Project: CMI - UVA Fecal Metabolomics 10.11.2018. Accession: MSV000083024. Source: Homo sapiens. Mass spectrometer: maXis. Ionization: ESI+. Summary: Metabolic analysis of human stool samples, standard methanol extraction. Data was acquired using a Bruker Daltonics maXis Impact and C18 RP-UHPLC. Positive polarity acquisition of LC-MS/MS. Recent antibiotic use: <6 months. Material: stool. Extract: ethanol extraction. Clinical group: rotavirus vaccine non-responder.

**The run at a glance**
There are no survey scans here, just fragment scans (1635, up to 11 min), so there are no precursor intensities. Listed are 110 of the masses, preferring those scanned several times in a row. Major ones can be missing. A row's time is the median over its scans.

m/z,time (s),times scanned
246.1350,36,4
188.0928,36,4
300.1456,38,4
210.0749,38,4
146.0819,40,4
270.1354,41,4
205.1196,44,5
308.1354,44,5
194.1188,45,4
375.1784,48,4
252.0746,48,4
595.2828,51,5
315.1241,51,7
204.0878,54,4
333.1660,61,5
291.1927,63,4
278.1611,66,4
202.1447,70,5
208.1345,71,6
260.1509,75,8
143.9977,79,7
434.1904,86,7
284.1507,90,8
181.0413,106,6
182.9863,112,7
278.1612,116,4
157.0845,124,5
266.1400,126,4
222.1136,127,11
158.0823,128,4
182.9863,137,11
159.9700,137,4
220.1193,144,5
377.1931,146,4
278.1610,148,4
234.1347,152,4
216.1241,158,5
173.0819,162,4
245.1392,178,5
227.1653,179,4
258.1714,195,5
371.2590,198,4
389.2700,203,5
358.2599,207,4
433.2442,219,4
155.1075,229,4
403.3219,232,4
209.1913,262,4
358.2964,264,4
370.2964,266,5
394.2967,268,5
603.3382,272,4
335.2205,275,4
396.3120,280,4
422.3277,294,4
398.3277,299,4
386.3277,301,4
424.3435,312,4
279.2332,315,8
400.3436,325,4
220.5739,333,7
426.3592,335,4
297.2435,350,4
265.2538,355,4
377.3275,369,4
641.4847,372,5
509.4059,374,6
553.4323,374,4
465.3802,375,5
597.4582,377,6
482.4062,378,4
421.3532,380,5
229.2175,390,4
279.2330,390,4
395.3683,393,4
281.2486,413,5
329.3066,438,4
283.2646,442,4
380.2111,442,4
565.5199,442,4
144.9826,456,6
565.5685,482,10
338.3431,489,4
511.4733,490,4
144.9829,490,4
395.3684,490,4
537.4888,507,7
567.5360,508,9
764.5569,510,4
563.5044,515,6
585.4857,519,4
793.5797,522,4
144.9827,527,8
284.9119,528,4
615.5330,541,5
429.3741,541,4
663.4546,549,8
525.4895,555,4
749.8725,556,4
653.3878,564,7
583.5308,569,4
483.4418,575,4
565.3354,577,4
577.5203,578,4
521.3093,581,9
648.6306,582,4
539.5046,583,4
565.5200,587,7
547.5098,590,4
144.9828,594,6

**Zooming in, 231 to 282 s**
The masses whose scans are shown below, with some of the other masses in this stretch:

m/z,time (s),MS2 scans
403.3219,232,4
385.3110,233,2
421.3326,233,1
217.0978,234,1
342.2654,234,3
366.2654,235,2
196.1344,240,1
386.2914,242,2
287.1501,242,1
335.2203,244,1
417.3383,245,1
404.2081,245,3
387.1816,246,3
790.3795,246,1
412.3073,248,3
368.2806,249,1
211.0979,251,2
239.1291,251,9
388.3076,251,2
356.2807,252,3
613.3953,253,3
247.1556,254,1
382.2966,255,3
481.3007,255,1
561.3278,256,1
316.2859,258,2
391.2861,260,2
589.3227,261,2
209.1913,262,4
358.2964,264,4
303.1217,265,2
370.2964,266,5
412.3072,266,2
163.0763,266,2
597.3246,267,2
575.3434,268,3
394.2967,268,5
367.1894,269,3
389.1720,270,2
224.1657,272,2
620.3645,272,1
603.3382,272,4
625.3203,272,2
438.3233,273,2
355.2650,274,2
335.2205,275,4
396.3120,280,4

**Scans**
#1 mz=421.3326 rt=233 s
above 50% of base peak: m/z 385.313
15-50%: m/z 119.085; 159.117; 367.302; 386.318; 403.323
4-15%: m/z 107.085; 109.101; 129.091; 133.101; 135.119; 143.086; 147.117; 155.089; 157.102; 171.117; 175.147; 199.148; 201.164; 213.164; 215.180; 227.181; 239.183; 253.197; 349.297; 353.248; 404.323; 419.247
Ion formula C26H45O4+; adduct and structure open. (p = 1.00).
Peak assignments:
- m/z 403.323 C26H43O3+ (H2O lost)
- m/z 385.313 C26H41O2+ (2 H2O lost)
- m/z 367.302 C26H39O+ (3 H2O lost)
- m/z 227.181 C17H23+
- m/z 215.180 C16H23+
- m/z 213.164 C16H21+
- m/z 201.164 C15H21+
- m/z 199.148 C15H19+
- m/z 171.117 C13H15+
- m/z 159.117 C12H15+
- m/z 157.102 C12H13+
- m/z 147.117 C11H15+
- m/z 143.086 C11H11+
- m/z 129.091 C7H13O2+
- m/z 119.085 C9H11+
- m/z 107.085 C8H11+

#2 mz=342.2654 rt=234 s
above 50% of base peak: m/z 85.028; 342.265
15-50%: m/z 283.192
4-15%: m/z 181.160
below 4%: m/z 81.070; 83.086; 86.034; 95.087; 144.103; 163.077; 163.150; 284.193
Level 3: CAR 12:1 | C19H35NO4 | [M+H]+.
Peak assignments:
- m/z 342.265 C19H36NO4+ (precursor)
- m/z 283.192 C16H27O4+ (C3H9N lost)
- m/z 181.160 C12H21O+
- m/z 163.150 C12H19+
- m/z 144.103 C7H14NO2+
- m/z 85.028 C4H5O2+

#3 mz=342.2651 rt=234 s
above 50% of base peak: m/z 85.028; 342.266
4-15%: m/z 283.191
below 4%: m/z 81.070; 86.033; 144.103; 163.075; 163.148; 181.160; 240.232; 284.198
CAR 12:1, C19H35NO4, [M+H]+; acylcarnitine by its class-specific fragments.
Peak assignments:
- m/z 342.266 C19H36NO4+ (precursor)
- m/z 283.191 C16H27O4+ (C3H9N lost)
- m/z 181.160 C12H21O+
- m/z 85.028 C4H5O2+

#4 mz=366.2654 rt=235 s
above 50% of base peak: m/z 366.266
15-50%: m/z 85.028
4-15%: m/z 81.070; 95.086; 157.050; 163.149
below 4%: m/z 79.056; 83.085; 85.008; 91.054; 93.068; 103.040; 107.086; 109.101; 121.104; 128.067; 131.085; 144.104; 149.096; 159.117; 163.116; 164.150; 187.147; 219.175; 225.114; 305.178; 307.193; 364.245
Ion formula C21H36NO4+; adduct and structure open. (p = 1.00).
Peak assignments:
- m/z 366.266 C21H36NO4+ (precursor)
- m/z 307.193 C18H27O4+ (C3H9N lost)
- m/z 219.175 C15H23O+
- m/z 163.149 C12H19+
- m/z 157.050 C7H9O4+
- m/z 131.085 C10H11+
- m/z 109.101 C8H13+
- m/z 107.086 C8H11+
- m/z 95.086 C7H11+
- m/z 91.054 C7H7+
- m/z 85.028 C4H5O2+
- m/z 81.070 C6H9+

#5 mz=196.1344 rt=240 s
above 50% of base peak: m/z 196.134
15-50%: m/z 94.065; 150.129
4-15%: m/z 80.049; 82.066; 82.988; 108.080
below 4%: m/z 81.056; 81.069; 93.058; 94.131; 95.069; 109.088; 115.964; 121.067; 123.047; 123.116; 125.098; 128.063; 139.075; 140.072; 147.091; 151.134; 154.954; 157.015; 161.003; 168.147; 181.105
Ion formula C11H18NO2+; adduct and structure open. (p = 0.99).
Peak assignments:
- m/z 196.134 C11H18NO2+ (precursor)
- m/z 150.129 C10H16N+ (CH2O2 lost)
- m/z 140.072 C7H10NO2+ (C4H8 lost)
- m/z 108.080 C7H10N+ (C4H8O2 lost)
- m/z 94.065 C6H8N+
- m/z 82.066 C5H8N+
- m/z 80.049 C5H6N+

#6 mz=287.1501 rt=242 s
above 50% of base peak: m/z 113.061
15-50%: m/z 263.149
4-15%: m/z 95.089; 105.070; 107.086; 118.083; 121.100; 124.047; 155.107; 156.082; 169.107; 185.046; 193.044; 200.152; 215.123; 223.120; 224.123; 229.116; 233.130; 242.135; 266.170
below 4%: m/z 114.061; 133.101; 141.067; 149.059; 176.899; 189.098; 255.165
Best ion formula, uncertain: C14H23O6+. Some main peaks are unassigned, so the spectrum may be mixed.

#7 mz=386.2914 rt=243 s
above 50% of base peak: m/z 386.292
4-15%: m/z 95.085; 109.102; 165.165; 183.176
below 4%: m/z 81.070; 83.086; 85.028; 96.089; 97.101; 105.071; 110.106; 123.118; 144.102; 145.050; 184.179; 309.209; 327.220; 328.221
Ion C21H40NO5+, likely [M+H]+ of C21H39NO5; structure open. (p = 0.84).
Peak assignments:
- m/z 386.292 C21H40NO5+ (precursor)
- m/z 327.220 C18H31O5+ (C3H9N lost)
- m/z 309.209 C18H29O4+
- m/z 183.176 C12H23O+
- m/z 165.165 C12H21+
- m/z 145.050 C6H9O4+
- m/z 144.102 C7H14NO2+
- m/z 123.118 C9H15+
- m/z 109.102 C8H13+
- m/z 105.071 C8H9+
- m/z 97.101 C7H13+
- m/z 95.085 C7H11+
- m/z 85.028 C4H5O2+
- m/z 83.086 C6H11+
- m/z 81.070 C6H9+

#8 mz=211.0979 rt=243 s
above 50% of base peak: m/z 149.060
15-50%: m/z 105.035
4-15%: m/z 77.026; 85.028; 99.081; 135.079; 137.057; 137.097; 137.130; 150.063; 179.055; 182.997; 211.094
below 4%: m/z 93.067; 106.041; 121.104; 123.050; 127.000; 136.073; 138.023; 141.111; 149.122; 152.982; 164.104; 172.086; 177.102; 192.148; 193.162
Ion C11H15O4+, likely [M+H]+ of C11H14O4; structure open. (p = 0.83).
Peak assignments:
- m/z 149.060 C9H9O2+ (C2H6O2 lost)
- m/z 137.097 C9H13O+ (C2H2O3 lost)
- m/z 99.081 C6H11O+
- m/z 85.028 C4H5O2+
Possible structures for C11H14O4 [M+H]+ (probability):
- 2-(2-Hydroxyethoxy)ethyl benzoate, O=C(OCCOCCO)c1ccccc1, p=0.38
- none of these, p=0.62

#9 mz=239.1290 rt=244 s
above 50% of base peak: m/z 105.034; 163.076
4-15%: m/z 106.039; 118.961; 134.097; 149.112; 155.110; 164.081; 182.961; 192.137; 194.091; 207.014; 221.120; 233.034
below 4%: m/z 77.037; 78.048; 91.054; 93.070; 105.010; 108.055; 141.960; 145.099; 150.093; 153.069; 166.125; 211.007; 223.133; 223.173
Ion C13H19O4+, likely [M+H]+ of C13H18O4; structure open. A better scan would help confirm this. (p = 0.93).
Peak assignments:
- m/z 163.076 C10H11O2+ (C3H8O2 lost)
- m/z 105.034 C7H5O+

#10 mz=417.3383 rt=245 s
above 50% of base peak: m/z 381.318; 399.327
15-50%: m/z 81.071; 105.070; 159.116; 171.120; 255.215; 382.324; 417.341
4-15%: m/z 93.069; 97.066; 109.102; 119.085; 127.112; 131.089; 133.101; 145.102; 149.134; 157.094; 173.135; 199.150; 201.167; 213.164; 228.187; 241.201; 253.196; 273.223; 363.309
Ion formula C27H45O3+; adduct and structure open. (p = 1.00).
Peak assignments:
- m/z 417.341 C27H45O3+ (precursor)
- m/z 399.327 C27H43O2+ (H2O lost)
- m/z 382.324 C27H42O+•
- m/z 381.318 C27H41O+ (2 H2O lost)
- m/z 273.223 C19H29O+
- m/z 213.164 C16H21+
- m/z 199.150 C15H19+
- m/z 149.134 C11H17+
- m/z 145.102 C11H13+
- m/z 133.101 C10H13+
- m/z 127.112 C8H15O+
- m/z 119.085 C9H11+
- m/z 109.102 C8H13+
- m/z 105.070 C8H9+
- m/z 97.066 C6H9O+
- m/z 93.069 C7H9+
- m/z 81.071 C6H9+

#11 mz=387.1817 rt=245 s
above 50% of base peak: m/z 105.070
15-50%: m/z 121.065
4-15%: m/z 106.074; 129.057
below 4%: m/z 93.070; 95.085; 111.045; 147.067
Tentatively Cc1ccc(C2OC3COC(c4ccc(C)cc4)OC3C(C(O)CO)O2)cc1 (C22H26O6, [M+H]+). (p = 0.51).
Peak assignments:
- m/z 121.065 C8H9O+
- m/z 105.070 C8H9+
Possible structures for C22H26O6 [M+H]+ (probability):
- Cc1ccc(C2OC3COC(c4ccc(C)cc4)OC3C(C(O)CO)O2)cc1, p=0.51
- Cc1ccc(C2OCC(C3OC(c4ccc(C)cc4)OC3C(O)CO)O2)cc1, p=0.05
- Cc1ccc(C2OCC(C(O)C(O)C3COC(c4ccc(C)cc4)O3)O2)cc1, p=0.04
- none of these, p=0.40

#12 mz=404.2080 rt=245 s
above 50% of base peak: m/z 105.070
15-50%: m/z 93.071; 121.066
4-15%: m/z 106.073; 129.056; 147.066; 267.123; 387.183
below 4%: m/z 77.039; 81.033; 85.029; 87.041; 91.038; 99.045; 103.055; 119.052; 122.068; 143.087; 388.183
Elutes with scan 11, and together they fit one molecule, C22H26O6, as [M+H]+ there and [M+NH4]+ here. That would make the ion C22H30NO6+.
Peak assignments:
- m/z 387.183 C22H27O6+ (NH3 lost)
- m/z 267.123 C14H19O5+
- m/z 147.066 C6H11O4+
- m/z 129.056 C6H9O3+
- m/z 121.066 C8H9O+
- m/z 105.070 C8H9+
- m/z 93.071 C7H9+
Possible structures for C22H26O6 [M+NH4]+ (probability):
- Cc1ccc(C2OC3COC(c4ccc(C)cc4)OC3C(C(O)CO)O2)cc1, p=0.46
- Cc1ccc(C2OCC(C(O)C(O)C3COC(c4ccc(C)cc4)O3)O2)cc1, p=0.08
- Cc1ccccc1C1OC2COC(c3ccccc3C)OC2C(C(O)CO)O1, p=0.05
- Cc1ccc(C2OCC(C3OC(c4ccc(C)cc4)OC3C(O)CO)O2)cc1, p=0.05
- none of these, p=0.36

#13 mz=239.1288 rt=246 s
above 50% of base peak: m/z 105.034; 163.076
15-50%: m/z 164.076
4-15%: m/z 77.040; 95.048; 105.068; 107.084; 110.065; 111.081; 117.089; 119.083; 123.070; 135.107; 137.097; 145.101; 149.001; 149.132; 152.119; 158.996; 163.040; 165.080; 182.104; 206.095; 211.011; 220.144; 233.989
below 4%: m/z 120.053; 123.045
Ion C13H19O4+, likely [M+H]+ of C13H18O4; structure open. (p = 0.89). Likely class: Benzene and substituted derivatives.
Peak assignments:
- m/z 163.076 C10H11O2+ (C3H8O2 lost)
- m/z 145.101 C11H13+ (C2H6O4 lost)
- m/z 137.097 C9H13O+
- m/z 111.081 C7H11O+
- m/z 105.034 C7H5O+
Possible structures for C13H18O4 [M+H]+ (probability):
- 1-(2-hydroxypropoxy)propan-2-yl benzoate, CC(O)COCC(C)OC(=O)c1ccccc1, p=0.19
- 1-(1-hydroxypropan-2-yloxy)propan-2-yl benzoate, CC(CO)OCC(C)OC(=O)c1ccccc1, p=0.05
- 2-(2-hydroxypropoxy)propyl benzoate, CC(O)COC(C)COC(=O)c1ccccc1, p=0.04
- none of these, p=0.72

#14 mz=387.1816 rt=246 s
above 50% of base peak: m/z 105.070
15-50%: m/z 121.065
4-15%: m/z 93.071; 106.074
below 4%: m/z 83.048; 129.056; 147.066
Tentatively Cc1ccc(C2OC3COC(c4ccc(C)cc4)OC3C(C(O)CO)O2)cc1 (C22H26O6, [M+H]+). (p = 0.51).
Peak assignments:
- m/z 121.065 C8H9O+
- m/z 105.070 C8H9+
- m/z 93.071 C7H9+
Possible structures for C22H26O6 [M+H]+ (probability):
- Cc1ccc(C2OC3COC(c4ccc(C)cc4)OC3C(C(O)CO)O2)cc1, p=0.51
- Cc1ccc(C2OCC(C3OC(c4ccc(C)cc4)OC3C(O)CO)O2)cc1, p=0.05
- Cc1ccc(C2OCC(C(O)C(O)C3COC(c4ccc(C)cc4)O3)O2)cc1, p=0.04
- none of these, p=0.40

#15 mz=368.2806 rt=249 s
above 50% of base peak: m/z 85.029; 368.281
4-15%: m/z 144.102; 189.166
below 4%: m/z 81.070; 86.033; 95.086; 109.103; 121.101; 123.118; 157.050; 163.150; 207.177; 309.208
CAR 14:2, C21H37NO4, [M+H]+; acylcarnitine by its class-specific fragments.
Peak assignments:
- m/z 368.281 C21H38NO4+ (precursor)
- m/z 163.150 C12H19+
- m/z 144.102 C7H14NO2+
- m/z 109.103 C8H13+
- m/z 85.029 C4H5O2+
- m/z 81.070 C6H9+

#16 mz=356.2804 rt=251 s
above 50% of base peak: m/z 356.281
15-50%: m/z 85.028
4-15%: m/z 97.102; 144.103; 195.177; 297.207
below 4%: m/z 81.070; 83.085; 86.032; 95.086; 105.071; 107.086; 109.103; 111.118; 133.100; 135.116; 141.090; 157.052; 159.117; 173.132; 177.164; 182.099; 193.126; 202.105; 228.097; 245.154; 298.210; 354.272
Lipid: CAR 13:1 (C20H37NO4, [M+H]+).
Peak assignments:
- m/z 356.281 C20H38NO4+ (precursor)
- m/z 297.207 C17H29O4+ (C3H9N lost)
- m/z 177.164 C13H21+
- m/z 144.103 C7H14NO2+
- m/z 97.102 C7H13+
- m/z 95.086 C7H11+
- m/z 85.028 C4H5O2+
- m/z 81.070 C6H9+

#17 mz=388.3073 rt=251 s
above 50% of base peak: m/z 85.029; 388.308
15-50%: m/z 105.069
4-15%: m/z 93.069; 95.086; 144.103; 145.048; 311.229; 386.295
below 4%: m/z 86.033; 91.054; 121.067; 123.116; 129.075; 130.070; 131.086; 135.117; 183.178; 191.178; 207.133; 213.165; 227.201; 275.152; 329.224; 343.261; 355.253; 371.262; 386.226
Lipid: CAR 14:0;O (C21H41NO5, [M+H]+).
Peak assignments:
- m/z 388.308 C21H42NO5+ (precursor)
- m/z 144.103 C7H14NO2+
- m/z 95.086 C7H11+
- m/z 85.029 C4H5O2+

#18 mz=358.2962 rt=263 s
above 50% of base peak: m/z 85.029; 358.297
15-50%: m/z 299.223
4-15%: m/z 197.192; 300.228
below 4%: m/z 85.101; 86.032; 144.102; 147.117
CAR 13:0, C20H39NO4, [M+H]+; acylcarnitine by its class-specific fragments.
Peak assignments:
- m/z 358.297 C20H40NO4+ (precursor)
- m/z 299.223 C17H31O4+ (C3H9N lost)
- m/z 85.029 C4H5O2+

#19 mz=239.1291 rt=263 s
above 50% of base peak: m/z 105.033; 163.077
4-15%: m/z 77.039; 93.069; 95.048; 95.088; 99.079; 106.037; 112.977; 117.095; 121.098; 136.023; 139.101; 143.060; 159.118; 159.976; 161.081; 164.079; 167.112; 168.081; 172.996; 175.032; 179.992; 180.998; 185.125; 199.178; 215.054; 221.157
Ion C13H19O4+, likely [M+H]+ of C13H18O4; structure open. (p = 0.91).
Peak assignments:
- m/z 163.077 C10H11O2+ (C3H8O2 lost)
- m/z 161.081 C7H13O4+ (C6H6 lost)
- m/z 159.118 C12H15+ (CH4O4 lost)
- m/z 105.033 C7H5O+
- m/z 77.039 C6H5+
Possible structures for C13H18O4 [M+H]+ (probability):
- 1-(2-hydroxypropoxy)propan-2-yl benzoate, CC(O)COCC(C)OC(=O)c1ccccc1, p=0.19
- none of these, p=0.81

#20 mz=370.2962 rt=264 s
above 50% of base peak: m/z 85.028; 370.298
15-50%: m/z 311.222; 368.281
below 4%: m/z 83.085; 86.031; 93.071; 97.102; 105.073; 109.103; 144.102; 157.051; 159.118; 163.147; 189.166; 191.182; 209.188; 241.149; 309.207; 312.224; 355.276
Level 3: CAR 14:1 | C21H39NO4 | [M+H]+.
Peak assignments:
- m/z 370.298 C21H40NO4+ (precursor)
- m/z 311.222 C18H31O4+ (C3H9N lost)
- m/z 85.028 C4H5O2+

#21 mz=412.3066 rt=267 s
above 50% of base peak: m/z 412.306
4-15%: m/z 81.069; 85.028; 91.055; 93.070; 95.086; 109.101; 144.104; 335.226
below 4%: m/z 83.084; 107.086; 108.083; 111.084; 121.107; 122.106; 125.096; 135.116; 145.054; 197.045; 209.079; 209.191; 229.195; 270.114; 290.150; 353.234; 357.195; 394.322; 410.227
Level 3: CAR 16:2;O | C23H41NO5 | [M+H]+.
Peak assignments:
- m/z 412.306 C23H42NO5+ (precursor)
- m/z 353.234 C20H33O5+ (C3H9N lost)
- m/z 209.191 C14H25O+
- m/z 197.045 C9H9O5+
- m/z 125.096 C8H13O+
- m/z 109.101 C8H13+
- m/z 107.086 C8H11+
- m/z 95.086 C7H11+
- m/z 93.070 C7H9+
- m/z 91.055 C7H7+
- m/z 85.028 C4H5O2+
- m/z 81.069 C6H9+

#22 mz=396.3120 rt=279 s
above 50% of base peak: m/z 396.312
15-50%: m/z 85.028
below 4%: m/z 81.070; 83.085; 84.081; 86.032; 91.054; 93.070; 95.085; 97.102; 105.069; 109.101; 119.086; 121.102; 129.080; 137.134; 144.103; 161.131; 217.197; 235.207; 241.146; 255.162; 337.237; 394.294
acylcarnitine; CAR 16:2; C23H41NO4; [M+H]+.
Peak assignments:
- m/z 396.312 C23H42NO4+ (precursor)
- m/z 337.237 C20H33O4+ (C3H9N lost)
- m/z 144.103 C7H14NO2+
- m/z 109.101 C8H13+
- m/z 95.085 C7H11+
- m/z 85.028 C4H5O2+

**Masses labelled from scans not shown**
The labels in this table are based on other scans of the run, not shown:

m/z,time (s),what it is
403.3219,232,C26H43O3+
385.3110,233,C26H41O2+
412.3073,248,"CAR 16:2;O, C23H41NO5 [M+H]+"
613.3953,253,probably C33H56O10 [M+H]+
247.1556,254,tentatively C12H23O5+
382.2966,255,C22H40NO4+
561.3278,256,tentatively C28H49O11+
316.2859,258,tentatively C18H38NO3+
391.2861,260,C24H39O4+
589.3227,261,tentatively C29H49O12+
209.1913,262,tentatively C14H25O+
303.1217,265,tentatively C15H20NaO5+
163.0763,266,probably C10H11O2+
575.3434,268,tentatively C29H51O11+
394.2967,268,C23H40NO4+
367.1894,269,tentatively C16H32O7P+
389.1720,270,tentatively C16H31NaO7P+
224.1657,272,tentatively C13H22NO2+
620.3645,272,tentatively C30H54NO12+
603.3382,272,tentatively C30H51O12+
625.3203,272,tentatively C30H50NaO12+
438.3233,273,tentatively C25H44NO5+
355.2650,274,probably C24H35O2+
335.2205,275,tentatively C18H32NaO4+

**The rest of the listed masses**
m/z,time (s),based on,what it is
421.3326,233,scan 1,C26H45O4+
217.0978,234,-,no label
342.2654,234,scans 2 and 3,"CAR 12:1, C19H35NO4 [M+H]+"
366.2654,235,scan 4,C21H36NO4+
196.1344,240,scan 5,C11H18NO2+
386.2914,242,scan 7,probably C21H39NO5 [M+H]+
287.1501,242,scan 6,tentatively C14H23O6+ (the spectrum may be mixed)
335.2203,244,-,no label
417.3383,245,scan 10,C27H45O3+
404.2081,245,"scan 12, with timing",probably [M+NH4]+ of the molecule that gives 387.1816 (C22H26O6)
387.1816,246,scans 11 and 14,"tentatively Cc1ccc(C2OC3COC(c4ccc(C)cc4)OC3C(C(O)CO)O2)cc1, C22H26O6 [M+H]+"
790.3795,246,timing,probably [2M+NH4]+ of the molecule that gives 387.1816 (C22H26O6)
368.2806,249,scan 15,"CAR 14:2, C21H37NO4 [M+H]+"
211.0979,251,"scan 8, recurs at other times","probably C11H14O4 [M+H]+ (perhaps background, or a peak's tail)"
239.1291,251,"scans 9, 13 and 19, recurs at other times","probably C13H18O4 [M+H]+ (perhaps background, or a peak's tail)"
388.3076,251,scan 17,"CAR 14:0;O, C21H41NO5 [M+H]+"
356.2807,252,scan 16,"CAR 13:1, C20H37NO4 [M+H]+"
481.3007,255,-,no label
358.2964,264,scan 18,"CAR 13:0, C20H39NO4 [M+H]+"
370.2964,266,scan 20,"CAR 14:1, C21H39NO4 [M+H]+"
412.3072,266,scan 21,"CAR 16:2;O, C23H41NO5 [M+H]+"
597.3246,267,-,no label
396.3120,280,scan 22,"CAR 16:2, C23H41NO4 [M+H]+"

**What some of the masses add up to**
- At 246 s, 3 masses probably come from one molecule, tentatively Cc1ccc(C2OC3COC(c4ccc(C)cc4)OC3C(C(O)CO)O2)cc1 (C22H26O6): 387.1816 [M+H]+, 404.2081 [M+NH4]+ and 790.3795 [2M+NH4]+.